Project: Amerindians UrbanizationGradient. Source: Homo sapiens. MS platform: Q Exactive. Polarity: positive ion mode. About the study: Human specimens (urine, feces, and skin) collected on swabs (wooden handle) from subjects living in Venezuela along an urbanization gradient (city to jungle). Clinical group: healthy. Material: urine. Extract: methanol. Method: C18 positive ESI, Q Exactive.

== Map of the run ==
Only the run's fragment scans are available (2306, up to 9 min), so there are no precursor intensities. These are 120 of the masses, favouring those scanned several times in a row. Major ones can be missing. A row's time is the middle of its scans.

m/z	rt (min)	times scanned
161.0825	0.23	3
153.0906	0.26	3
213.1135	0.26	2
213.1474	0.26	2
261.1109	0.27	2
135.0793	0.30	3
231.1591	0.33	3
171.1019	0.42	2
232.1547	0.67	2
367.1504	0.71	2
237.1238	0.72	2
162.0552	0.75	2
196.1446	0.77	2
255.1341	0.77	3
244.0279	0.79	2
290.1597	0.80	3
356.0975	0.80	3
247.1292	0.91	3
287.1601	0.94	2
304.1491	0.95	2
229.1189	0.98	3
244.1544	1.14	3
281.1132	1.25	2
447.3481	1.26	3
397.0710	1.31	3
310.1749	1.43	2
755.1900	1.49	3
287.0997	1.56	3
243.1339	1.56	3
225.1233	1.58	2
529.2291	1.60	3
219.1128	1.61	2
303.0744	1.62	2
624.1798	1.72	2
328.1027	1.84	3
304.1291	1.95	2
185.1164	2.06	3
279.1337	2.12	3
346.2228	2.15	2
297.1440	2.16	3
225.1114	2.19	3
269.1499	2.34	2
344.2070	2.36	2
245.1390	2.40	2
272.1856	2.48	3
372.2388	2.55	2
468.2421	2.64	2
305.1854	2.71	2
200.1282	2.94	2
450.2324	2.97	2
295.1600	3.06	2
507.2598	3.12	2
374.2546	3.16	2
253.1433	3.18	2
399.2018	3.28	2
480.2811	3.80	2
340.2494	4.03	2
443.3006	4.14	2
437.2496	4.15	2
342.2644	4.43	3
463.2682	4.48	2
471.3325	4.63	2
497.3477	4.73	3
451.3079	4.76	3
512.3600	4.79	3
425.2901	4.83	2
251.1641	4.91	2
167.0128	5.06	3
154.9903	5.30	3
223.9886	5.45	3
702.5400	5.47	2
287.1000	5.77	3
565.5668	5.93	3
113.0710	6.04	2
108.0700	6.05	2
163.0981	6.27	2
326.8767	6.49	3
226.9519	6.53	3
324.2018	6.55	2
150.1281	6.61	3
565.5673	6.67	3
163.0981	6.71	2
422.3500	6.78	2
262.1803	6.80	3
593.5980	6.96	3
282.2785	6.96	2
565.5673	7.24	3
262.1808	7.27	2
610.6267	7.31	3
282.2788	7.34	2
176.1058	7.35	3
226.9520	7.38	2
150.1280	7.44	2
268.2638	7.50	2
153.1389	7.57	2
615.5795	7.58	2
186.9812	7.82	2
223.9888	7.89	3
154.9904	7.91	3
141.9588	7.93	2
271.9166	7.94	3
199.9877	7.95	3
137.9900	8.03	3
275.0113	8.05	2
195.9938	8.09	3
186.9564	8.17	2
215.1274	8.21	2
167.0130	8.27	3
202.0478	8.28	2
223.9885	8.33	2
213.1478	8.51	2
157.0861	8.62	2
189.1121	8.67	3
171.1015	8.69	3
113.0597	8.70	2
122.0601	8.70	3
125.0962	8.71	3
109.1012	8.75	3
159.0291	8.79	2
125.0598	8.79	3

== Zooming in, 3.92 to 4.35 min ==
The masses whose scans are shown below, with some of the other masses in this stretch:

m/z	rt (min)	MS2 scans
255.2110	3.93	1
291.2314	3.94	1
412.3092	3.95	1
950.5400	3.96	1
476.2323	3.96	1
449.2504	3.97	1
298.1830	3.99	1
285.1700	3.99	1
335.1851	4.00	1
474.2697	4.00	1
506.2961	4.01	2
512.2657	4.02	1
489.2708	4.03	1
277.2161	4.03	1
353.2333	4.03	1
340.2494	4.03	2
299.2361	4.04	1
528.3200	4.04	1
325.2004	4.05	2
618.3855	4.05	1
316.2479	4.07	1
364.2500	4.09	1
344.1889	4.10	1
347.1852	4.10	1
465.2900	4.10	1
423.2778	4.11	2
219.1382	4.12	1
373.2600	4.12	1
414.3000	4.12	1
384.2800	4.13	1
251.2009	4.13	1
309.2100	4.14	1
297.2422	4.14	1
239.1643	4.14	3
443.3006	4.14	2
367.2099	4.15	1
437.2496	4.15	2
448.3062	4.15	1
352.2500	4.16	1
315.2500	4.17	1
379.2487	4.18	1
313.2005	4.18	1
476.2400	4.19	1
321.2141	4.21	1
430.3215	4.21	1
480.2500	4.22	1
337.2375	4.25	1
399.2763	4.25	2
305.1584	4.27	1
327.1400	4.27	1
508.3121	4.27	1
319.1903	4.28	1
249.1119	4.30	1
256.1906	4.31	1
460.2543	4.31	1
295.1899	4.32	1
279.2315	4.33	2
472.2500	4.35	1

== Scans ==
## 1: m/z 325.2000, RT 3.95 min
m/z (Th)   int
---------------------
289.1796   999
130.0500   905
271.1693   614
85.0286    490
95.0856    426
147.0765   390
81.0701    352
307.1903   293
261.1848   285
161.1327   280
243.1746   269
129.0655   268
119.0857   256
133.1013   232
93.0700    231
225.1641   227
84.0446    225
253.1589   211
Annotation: Composition C18H29O5+; not identified further. (p = 0.99).
Peak formulas, by exact mass:
m/z 307.1903 C18H27O4+
m/z 289.1796 C18H25O3+
m/z 271.1693 C18H23O2+
m/z 261.1848 C17H25O2+
m/z 253.1589 C18H21O+
m/z 243.1746 C17H23O+
m/z 225.1641 C17H21+
m/z 161.1327 C12H17+
m/z 133.1013 C10H13+
m/z 119.0857 C9H11+
m/z 95.0856 C7H11+
m/z 93.0700 C7H9+
m/z 85.0286 C4H5O2+
m/z 81.0701 C6H9+

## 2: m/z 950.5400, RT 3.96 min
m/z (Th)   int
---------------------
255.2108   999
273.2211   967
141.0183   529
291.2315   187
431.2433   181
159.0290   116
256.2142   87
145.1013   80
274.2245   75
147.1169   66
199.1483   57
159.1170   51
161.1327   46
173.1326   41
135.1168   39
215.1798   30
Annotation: By mass alone: 159.1170 C12H15+, 147.1169 C11H15+, 145.1013 C11H13+.

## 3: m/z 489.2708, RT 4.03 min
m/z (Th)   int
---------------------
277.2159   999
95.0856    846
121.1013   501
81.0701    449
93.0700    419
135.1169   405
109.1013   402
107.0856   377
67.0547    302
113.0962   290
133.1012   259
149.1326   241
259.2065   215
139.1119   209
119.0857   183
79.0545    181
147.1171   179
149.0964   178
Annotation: Composition C24H41O10+; not identified further. (p = 0.99).
Peak formulas, by exact mass:
m/z 277.2159 C18H29O2+
m/z 259.2065 C18H27O+
m/z 149.1326 C11H17+
m/z 149.0964 C10H13O+
m/z 147.1171 C11H15+
m/z 139.1119 C9H15O+
m/z 135.1169 C10H15+
m/z 133.1012 C10H13+
m/z 121.1013 C9H13+
m/z 119.0857 C9H11+
m/z 113.0962 C7H13O+
m/z 109.1013 C8H13+
m/z 107.0856 C8H11+
m/z 95.0856 C7H11+
m/z 93.0700 C7H9+
m/z 81.0701 C6H9+
m/z 79.0545 C6H7+
m/z 67.0547 C5H7+

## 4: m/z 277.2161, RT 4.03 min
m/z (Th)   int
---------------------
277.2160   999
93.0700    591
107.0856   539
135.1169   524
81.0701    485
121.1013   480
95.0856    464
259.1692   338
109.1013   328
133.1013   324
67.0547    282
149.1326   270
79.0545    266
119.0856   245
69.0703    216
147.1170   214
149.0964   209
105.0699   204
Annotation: Composition C18H29O2+; not identified further. (p = 1.00).
Peak formulas, by exact mass:
m/z 277.2160 C18H29O2+ precursor
m/z 149.1326 C11H17+
m/z 149.0964 C10H13O+
m/z 147.1170 C11H15+
m/z 135.1169 C10H15+
m/z 133.1013 C10H13+
m/z 121.1013 C9H13+
m/z 119.0856 C9H11+
m/z 109.1013 C8H13+
m/z 107.0856 C8H11+
m/z 105.0699 C8H9+
m/z 95.0856 C7H11+
m/z 93.0700 C7H9+
m/z 81.0701 C6H9+
m/z 79.0545 C6H7+
m/z 69.0703 C5H9+
m/z 67.0547 C5H7+

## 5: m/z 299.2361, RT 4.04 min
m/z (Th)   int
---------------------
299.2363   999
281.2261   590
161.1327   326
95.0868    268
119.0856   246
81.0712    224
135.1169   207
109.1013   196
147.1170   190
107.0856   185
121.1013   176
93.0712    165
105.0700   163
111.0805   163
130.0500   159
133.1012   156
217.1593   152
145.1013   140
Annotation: Composition C21H31O+; not identified further. (p = 1.00).
Candidates for C21H32O2 [M+H-H2O]+, with the chance of each:
5beta-pregnan-3,20-dione, CC(=O)C1CCC2C3CCC4CC(=O)CCC4(C)C3CCC12C 0.10
not listed 0.90
Peak formulas, by exact mass:
m/z 299.2363 C21H31O+ precursor
m/z 281.2261 C21H29+
m/z 217.1593 C15H21O+
m/z 161.1327 C12H17+
m/z 147.1170 C11H15+
m/z 145.1013 C11H13+
m/z 135.1169 C10H15+
m/z 133.1012 C10H13+
m/z 121.1013 C9H13+
m/z 119.0856 C9H11+
m/z 111.0805 C7H11O+
m/z 109.1013 C8H13+
m/z 107.0856 C8H11+
m/z 105.0700 C8H9+

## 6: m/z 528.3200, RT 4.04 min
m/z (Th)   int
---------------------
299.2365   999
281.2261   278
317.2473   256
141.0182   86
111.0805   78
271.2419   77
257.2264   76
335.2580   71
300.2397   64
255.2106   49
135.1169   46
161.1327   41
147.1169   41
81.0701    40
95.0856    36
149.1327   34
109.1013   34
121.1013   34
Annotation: C27H46NO9+; most likely C27H42O9 as [M+NH4]+. No structure assigned. (p = 0.93). Likely class: Steroids and steroid derivatives.
Peak formulas, by exact mass:
m/z 335.2580 C21H35O3+
m/z 317.2473 C21H33O2+
m/z 299.2365 C21H31O+
m/z 281.2261 C21H29+
m/z 271.2419 C20H31+
m/z 257.2264 C19H29+
m/z 255.2106 C19H27+
m/z 161.1327 C12H17+
m/z 147.1169 C11H15+
m/z 141.0182 C6H5O4+
m/z 135.1169 C10H15+
m/z 111.0805 C7H11O+

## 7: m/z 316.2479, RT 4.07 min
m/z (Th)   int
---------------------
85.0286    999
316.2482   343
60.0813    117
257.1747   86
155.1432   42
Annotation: C17H33NO4, seen as [M+H]+: CAR 10:0.
Peak formulas, by exact mass:
m/z 316.2482 C17H34NO4+ precursor
m/z 257.1747 C14H25O4+
m/z 155.1432 C10H19O+
m/z 85.0286 C4H5O2+
m/z 60.0813 C3H10N+

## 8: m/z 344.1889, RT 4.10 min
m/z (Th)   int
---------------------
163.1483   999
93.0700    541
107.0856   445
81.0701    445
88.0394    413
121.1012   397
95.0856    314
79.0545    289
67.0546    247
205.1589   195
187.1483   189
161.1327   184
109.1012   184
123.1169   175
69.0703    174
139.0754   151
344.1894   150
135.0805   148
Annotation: Tentative composition C17H30NO4S+. (p = 0.88).
Peak formulas, by exact mass:
m/z 344.1894 C17H30NO4S+ precursor
m/z 205.1589 C14H21O+
m/z 187.1483 C14H19+
m/z 163.1483 C12H19+
m/z 161.1327 C12H17+
m/z 139.0754 C8H11O2+
m/z 135.0805 C9H11O+
m/z 123.1169 C9H15+
m/z 121.1012 C9H13+
m/z 109.1012 C8H13+
m/z 107.0856 C8H11+
m/z 95.0856 C7H11+
m/z 93.0700 C7H9+
m/z 88.0394 C3H6NO2+
m/z 81.0701 C6H9+
m/z 79.0545 C6H7+
m/z 69.0703 C5H9+
m/z 67.0546 C5H7+

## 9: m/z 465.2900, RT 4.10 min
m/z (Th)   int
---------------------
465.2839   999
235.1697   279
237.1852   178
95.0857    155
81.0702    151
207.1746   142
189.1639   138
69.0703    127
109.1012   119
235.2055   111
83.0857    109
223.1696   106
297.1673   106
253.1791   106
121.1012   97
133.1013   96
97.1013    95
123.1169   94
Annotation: By mass alone: 133.1013 C10H13+, 123.1169 C9H15+, 121.1012 C9H13+, 109.1012 C8H13+, 97.1013 C7H13+, 95.0857 C7H11+, 83.0857 C6H11+, 81.0702 C6H9+, 69.0703 C5H9+.

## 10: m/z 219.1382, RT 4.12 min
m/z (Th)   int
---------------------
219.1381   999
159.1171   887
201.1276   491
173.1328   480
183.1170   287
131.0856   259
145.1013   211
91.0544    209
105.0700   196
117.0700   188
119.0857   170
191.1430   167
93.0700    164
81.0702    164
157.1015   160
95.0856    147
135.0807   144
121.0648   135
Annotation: Composition C14H19O2+; not identified further. (p = 1.00).
Peak formulas, by exact mass:
m/z 219.1381 C14H19O2+ precursor
m/z 201.1276 C14H17O+
m/z 191.1430 C13H19O+
m/z 183.1170 C14H15+
m/z 173.1328 C13H17+
m/z 159.1171 C12H15+
m/z 157.1015 C12H13+
m/z 145.1013 C11H13+
m/z 135.0807 C9H11O+
m/z 131.0856 C10H11+
m/z 121.0648 C8H9O+
m/z 119.0857 C9H11+
m/z 117.0700 C9H9+
m/z 105.0700 C8H9+
m/z 95.0856 C7H11+
m/z 93.0700 C7H9+
m/z 91.0544 C7H7+
m/z 81.0702 C6H9+

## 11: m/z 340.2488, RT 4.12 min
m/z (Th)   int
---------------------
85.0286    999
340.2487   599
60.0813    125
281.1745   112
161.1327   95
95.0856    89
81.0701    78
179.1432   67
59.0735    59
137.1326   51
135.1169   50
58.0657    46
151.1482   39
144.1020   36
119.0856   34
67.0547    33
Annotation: acylcarnitine; CAR 12:2; C19H33NO4; [M+H]+.
Peak formulas, by exact mass:
m/z 340.2487 C19H34NO4+ precursor
m/z 281.1745 C16H25O4+
m/z 179.1432 C12H19O+
m/z 161.1327 C12H17+
m/z 137.1326 C10H17+
m/z 135.1169 C10H15+
m/z 95.0856 C7H11+
m/z 85.0286 C4H5O2+
m/z 81.0701 C6H9+
m/z 60.0813 C3H10N+
m/z 58.0657 C3H8N+

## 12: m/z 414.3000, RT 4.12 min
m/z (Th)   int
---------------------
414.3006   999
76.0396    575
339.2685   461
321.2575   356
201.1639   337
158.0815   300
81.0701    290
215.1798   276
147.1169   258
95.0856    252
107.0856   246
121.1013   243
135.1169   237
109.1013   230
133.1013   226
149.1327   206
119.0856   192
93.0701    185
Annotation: Composition C26H40NO3+; not identified further. (p = 1.00).
Peak formulas, by exact mass:
m/z 414.3006 C26H40NO3+ precursor
m/z 339.2685 C24H35O+
m/z 321.2575 C24H33+
m/z 215.1798 C16H23+
m/z 201.1639 C15H21+
m/z 158.0815 C7H12NO3+
m/z 149.1327 C11H17+
m/z 147.1169 C11H15+
m/z 135.1169 C10H15+
m/z 133.1013 C10H13+
m/z 121.1013 C9H13+
m/z 119.0856 C9H11+
m/z 109.1013 C8H13+
m/z 107.0856 C8H11+
m/z 95.0856 C7H11+
m/z 93.0701 C7H9+
m/z 81.0701 C6H9+
m/z 76.0396 C2H6NO2+

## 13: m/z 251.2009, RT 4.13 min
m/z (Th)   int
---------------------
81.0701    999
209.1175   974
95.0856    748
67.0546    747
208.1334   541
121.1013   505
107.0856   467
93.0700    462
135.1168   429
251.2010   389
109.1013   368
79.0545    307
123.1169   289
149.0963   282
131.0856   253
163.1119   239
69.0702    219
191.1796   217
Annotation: Composition C16H27O2+; not identified further. (p = 1.00).
Peak formulas, by exact mass:
m/z 251.2010 C16H27O2+ precursor
m/z 191.1796 C14H23+
m/z 163.1119 C11H15O+
m/z 149.0963 C10H13O+
m/z 135.1168 C10H15+
m/z 131.0856 C10H11+
m/z 123.1169 C9H15+
m/z 121.1013 C9H13+
m/z 109.1013 C8H13+
m/z 107.0856 C8H11+
m/z 95.0856 C7H11+
m/z 93.0700 C7H9+
m/z 81.0701 C6H9+
m/z 79.0545 C6H7+
m/z 69.0702 C5H9+
m/z 67.0546 C5H7+

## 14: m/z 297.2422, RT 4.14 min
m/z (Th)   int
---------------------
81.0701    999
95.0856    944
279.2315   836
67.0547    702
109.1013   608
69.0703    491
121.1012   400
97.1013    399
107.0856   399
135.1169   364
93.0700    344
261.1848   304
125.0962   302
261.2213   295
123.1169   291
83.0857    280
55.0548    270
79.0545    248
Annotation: Composition C18H33O3+; not identified further. (p = 1.00).
Peak formulas, by exact mass:
m/z 279.2315 C18H31O2+
m/z 261.2213 C18H29O+
m/z 135.1169 C10H15+
m/z 125.0962 C8H13O+
m/z 123.1169 C9H15+
m/z 121.1012 C9H13+
m/z 109.1013 C8H13+
m/z 107.0856 C8H11+
m/z 97.1013 C7H13+
m/z 95.0856 C7H11+
m/z 93.0700 C7H9+
m/z 83.0857 C6H11+
m/z 81.0701 C6H9+
m/z 79.0545 C6H7+
m/z 69.0703 C5H9+
m/z 67.0547 C5H7+
m/z 55.0548 C4H7+

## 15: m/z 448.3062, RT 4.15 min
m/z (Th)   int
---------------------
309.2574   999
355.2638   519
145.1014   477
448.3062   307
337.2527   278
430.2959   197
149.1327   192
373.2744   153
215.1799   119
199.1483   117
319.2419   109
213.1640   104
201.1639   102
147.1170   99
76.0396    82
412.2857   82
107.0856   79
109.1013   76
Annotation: Composition C26H42NO5+; not identified further. (p = 1.00).
Peak formulas, by exact mass:
m/z 448.3062 C26H42NO5+ precursor
m/z 430.2959 C26H40NO4+
m/z 412.2857 C26H38NO3+
m/z 373.2744 C24H37O3+
m/z 355.2638 C24H35O2+
m/z 337.2527 C24H33O+
m/z 319.2419 C24H31+
m/z 309.2574 C23H33+
m/z 215.1799 C16H23+
m/z 213.1640 C16H21+
m/z 201.1639 C15H21+
m/z 199.1483 C15H19+
m/z 149.1327 C11H17+
m/z 147.1170 C11H15+
m/z 145.1014 C11H13+
m/z 109.1013 C8H13+
m/z 107.0856 C8H11+
m/z 76.0396 C2H6NO2+

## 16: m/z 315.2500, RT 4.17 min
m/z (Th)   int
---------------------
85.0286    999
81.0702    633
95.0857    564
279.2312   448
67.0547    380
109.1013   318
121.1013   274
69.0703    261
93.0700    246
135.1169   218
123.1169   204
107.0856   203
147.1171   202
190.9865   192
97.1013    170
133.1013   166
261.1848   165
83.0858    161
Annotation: By mass alone: 109.1013 C8H13+, 107.0856 C8H11+, 97.1013 C7H13+, 95.0857 C7H11+, 93.0700 C7H9+, 85.0286 C4H5O2+, 83.0858 C6H11+, 81.0702 C6H9+, 69.0703 C5H9+, 67.0547 C5H7+. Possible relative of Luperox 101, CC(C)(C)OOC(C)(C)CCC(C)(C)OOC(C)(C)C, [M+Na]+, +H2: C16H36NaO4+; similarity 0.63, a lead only.

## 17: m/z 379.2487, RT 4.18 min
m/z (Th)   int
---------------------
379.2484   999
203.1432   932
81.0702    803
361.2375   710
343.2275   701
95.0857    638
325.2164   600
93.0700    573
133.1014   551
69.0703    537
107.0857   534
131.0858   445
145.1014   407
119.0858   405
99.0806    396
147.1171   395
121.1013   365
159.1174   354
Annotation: C22H35O5+; most likely C22H34O5 as [M+H]+. No structure assigned. (p = 0.82).
Candidates for C22H34O5 [M+H]+, with the chance of each:
CC(=O)OCC1=CC(=O)CC2C1(C)CCC(C)C2(C)CCC(C)CC(=O)O 0.25
not listed 0.75
Peak formulas, by exact mass:
m/z 379.2484 C22H35O5+ precursor
m/z 361.2375 C22H33O4+
m/z 343.2275 C22H31O3+
m/z 325.2164 C22H29O2+
m/z 203.1432 C14H19O+
m/z 159.1174 C12H15+
m/z 147.1171 C11H15+
m/z 145.1014 C11H13+
m/z 133.1014 C10H13+
m/z 131.0858 C10H11+
m/z 121.1013 C9H13+
m/z 119.0858 C9H11+
m/z 107.0857 C8H11+
m/z 99.0806 C6H11O+
m/z 95.0857 C7H11+
m/z 93.0700 C7H9+
m/z 81.0702 C6H9+
m/z 69.0703 C5H9+

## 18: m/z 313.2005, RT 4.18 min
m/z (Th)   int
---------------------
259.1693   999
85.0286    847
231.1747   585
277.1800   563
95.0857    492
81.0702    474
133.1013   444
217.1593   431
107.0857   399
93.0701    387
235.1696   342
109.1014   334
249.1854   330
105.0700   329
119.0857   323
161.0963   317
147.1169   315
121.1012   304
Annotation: Tentative composition C17H29O5+. (p = 0.63).
Peak formulas, by exact mass:
m/z 277.1800 C17H25O3+
m/z 259.1693 C17H23O2+
m/z 249.1854 C16H25O2+
m/z 235.1696 C15H23O2+
m/z 231.1747 C16H23O+
m/z 217.1593 C15H21O+
m/z 161.0963 C11H13O+
m/z 147.1169 C11H15+
m/z 133.1013 C10H13+
m/z 121.1012 C9H13+
m/z 119.0857 C9H11+
m/z 109.1014 C8H13+
m/z 107.0857 C8H11+
m/z 105.0700 C8H9+
m/z 95.0857 C7H11+
m/z 93.0701 C7H9+
m/z 85.0286 C4H5O2+
m/z 81.0702 C6H9+

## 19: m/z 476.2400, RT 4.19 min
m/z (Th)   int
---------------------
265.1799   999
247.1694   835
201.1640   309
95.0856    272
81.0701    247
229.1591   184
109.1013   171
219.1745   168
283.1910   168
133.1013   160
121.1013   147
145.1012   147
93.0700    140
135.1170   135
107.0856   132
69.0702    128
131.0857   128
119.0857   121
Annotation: By mass alone: 145.1012 C11H13+, 135.1170 C10H15+, 133.1013 C10H13+, 131.0857 C10H11+, 121.1013 C9H13+, 119.0857 C9H11+, 109.1013 C8H13+, 107.0856 C8H11+, 95.0856 C7H11+, 93.0700 C7H9+, 81.0701 C6H9+, 69.0702 C5H9+. Ranked ion formulas (unconfirmed): C22H39NO8P+ 0.38; C24H34N3O7+ 0.11.

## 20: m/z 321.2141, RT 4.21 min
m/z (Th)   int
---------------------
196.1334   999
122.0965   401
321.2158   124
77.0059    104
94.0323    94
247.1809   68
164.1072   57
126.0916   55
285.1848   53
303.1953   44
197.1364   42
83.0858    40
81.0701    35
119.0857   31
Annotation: By mass alone: 126.0916 C7H12NO+, 122.0965 C8H12N+.

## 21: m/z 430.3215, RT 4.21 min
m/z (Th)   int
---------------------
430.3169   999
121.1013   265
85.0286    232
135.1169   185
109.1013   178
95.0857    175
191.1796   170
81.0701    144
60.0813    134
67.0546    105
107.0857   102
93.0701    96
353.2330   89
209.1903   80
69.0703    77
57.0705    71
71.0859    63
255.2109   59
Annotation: By mass alone: 135.1169 C10H15+, 121.1013 C9H13+, 109.1013 C8H13+, 107.0857 C8H11+, 95.0857 C7H11+, 93.0701 C7H9+, 85.0286 C4H5O2+, 81.0701 C6H9+, 71.0859 C5H11+, 69.0703 C5H9+, 67.0546 C5H7+, 60.0813 C3H10N+, 57.0705 C4H9+. Often a marker: 85.0286 (the acylcarnitine marker); isomers are possible.

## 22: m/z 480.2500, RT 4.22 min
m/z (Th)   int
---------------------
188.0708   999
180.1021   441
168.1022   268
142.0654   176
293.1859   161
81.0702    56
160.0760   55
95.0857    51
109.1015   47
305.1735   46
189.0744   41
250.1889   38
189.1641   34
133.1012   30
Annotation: C27H34N3O5+; most likely C27H33N3O5 as [M+H]+. No structure assigned. (p = 0.74).
Peak formulas, by exact mass:
m/z 293.1859 C16H25N2O3+
m/z 188.0708 C11H10NO2+
m/z 180.1021 C10H14NO2+
m/z 168.1022 C9H14NO2+
m/z 160.0760 C10H10NO+
m/z 142.0654 C10H8N+
m/z 109.1015 C8H13+
m/z 95.0857 C7H11+
m/z 81.0702 C6H9+

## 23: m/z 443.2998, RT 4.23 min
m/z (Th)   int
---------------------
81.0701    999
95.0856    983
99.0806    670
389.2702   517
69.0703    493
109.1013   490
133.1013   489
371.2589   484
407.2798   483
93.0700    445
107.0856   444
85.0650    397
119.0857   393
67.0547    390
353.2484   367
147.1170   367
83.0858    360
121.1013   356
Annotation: Tentative composition C24H43O7+. This scan alone may not settle the call. (p = 0.69).
Peak formulas, by exact mass:
m/z 407.2798 C24H39O5+
m/z 389.2702 C24H37O4+
m/z 371.2589 C24H35O3+
m/z 353.2484 C24H33O2+
m/z 147.1170 C11H15+
m/z 133.1013 C10H13+
m/z 121.1013 C9H13+
m/z 119.0857 C9H11+
m/z 109.1013 C8H13+
m/z 107.0856 C8H11+
m/z 99.0806 C6H11O+
m/z 95.0856 C7H11+
m/z 93.0700 C7H9+
m/z 85.0650 C5H9O+
m/z 83.0858 C6H11+
m/z 81.0701 C6H9+
m/z 69.0703 C5H9+
m/z 67.0547 C5H7+

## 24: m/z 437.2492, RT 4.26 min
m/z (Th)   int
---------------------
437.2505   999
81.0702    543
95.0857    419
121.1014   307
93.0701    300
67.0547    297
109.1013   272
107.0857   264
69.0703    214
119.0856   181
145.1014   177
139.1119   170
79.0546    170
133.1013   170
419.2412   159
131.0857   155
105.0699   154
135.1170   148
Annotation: Ranked ion formulas (unconfirmed): C19H37N2O9+ 0.55; C31H33O2+ 0.34. The first would be C19H36N2O9 as [M+H]+. If C19H37N2O9+: fragment formulas: 419.2412 C19H35N2O8+, 145.1014 C11H13+, 139.1119 C9H15O+, 135.1170 C10H15+, 133.1013 C10H13+, 131.0857 C10H11+, 121.1014 C9H13+, 119.0856 C9H11+, 109.1013 C8H13+, 107.0857 C8H11+, 105.0699 C8H9+, 95.0857 C7H11+, 93.0701 C7H9+, 81.0702 C6H9+, 79.0546 C6H7+, 69.0703 C5H9+, 67.0547 C5H7+.

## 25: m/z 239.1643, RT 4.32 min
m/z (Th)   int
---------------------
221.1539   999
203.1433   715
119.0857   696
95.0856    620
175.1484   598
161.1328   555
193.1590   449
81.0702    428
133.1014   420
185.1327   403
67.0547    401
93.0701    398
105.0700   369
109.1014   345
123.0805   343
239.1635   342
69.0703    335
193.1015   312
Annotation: Composition C14H23O3+; not identified further. (p = 1.00).
Peak formulas, by exact mass:
m/z 239.1635 C14H23O3+ precursor
m/z 221.1539 C14H21O2+
m/z 203.1433 C14H19O+
m/z 193.1590 C13H21O+
m/z 185.1327 C14H17+
m/z 175.1484 C13H19+
m/z 161.1328 C12H17+
m/z 133.1014 C10H13+
m/z 123.0805 C8H11O+
m/z 119.0857 C9H11+
m/z 109.1014 C8H13+
m/z 105.0700 C8H9+
m/z 95.0856 C7H11+
m/z 93.0701 C7H9+
m/z 81.0702 C6H9+
m/z 69.0703 C5H9+
m/z 67.0547 C5H7+

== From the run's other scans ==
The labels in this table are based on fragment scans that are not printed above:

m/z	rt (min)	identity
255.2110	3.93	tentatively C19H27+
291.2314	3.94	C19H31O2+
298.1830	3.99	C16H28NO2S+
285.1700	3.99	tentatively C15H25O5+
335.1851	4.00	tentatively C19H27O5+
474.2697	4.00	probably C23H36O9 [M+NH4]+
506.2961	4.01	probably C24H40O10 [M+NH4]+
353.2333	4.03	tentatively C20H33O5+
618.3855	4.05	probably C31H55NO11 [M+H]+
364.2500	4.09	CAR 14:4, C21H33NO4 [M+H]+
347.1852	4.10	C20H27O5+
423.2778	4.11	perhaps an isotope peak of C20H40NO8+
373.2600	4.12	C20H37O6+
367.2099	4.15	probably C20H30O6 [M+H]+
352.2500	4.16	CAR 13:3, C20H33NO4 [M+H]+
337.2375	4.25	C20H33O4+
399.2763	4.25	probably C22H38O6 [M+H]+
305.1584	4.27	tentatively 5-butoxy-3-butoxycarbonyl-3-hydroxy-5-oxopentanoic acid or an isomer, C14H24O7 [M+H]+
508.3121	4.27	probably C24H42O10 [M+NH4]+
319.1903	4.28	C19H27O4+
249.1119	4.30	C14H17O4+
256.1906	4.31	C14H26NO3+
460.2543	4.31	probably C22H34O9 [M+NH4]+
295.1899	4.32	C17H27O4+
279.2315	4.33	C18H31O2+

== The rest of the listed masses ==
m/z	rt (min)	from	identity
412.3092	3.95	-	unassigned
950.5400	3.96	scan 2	unassigned
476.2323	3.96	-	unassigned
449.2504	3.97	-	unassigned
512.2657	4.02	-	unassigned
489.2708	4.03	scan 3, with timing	probably [M+H]+ of the molecule that gives 506.2961 (C24H40O10)
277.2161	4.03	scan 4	C18H29O2+
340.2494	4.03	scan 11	CAR 12:2, C19H33NO4 [M+H]+
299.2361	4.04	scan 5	C21H31O+
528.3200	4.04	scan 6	probably C27H42O9 [M+NH4]+
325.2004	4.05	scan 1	C18H29O5+
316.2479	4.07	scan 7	putatively CAR 10:0, C17H33NO4 [M+H]+
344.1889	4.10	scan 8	tentatively C17H30NO4S+
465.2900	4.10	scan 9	unassigned
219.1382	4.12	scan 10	C14H19O2+
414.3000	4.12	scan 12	C26H40NO3+
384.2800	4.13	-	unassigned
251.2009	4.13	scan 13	C16H27O2+
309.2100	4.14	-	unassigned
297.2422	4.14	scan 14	C18H33O3+
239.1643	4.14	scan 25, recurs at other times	C14H23O3+ (perhaps background, or a peak's tail)
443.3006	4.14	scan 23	tentatively C24H43O7+
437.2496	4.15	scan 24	unassigned
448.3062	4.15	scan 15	C26H42NO5+
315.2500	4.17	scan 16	unassigned
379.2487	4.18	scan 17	probably C22H34O5 [M+H]+
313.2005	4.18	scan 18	tentatively C17H29O5+
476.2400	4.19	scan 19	unassigned
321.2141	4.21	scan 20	unassigned
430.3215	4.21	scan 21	unassigned
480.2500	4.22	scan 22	probably C27H33N3O5 [M+H]+
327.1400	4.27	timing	probably [M+Na]+ of the molecule that gives 305.1584 (C14H24O7)
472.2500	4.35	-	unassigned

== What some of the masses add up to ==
- At 4.01 min, 2 masses probably come from one molecule, C24H40O10: 506.2961 [M+NH4]+ and 489.2708 [M+H]+.
- At 4.27 min, 2 masses probably come from one molecule, tentatively 5-butoxy-3-butoxycarbonyl-3-hydroxy-5-oxopentanoic acid or an isomer (C14H24O7): 305.1584 [M+H]+ and 327.1400 [M+Na]+.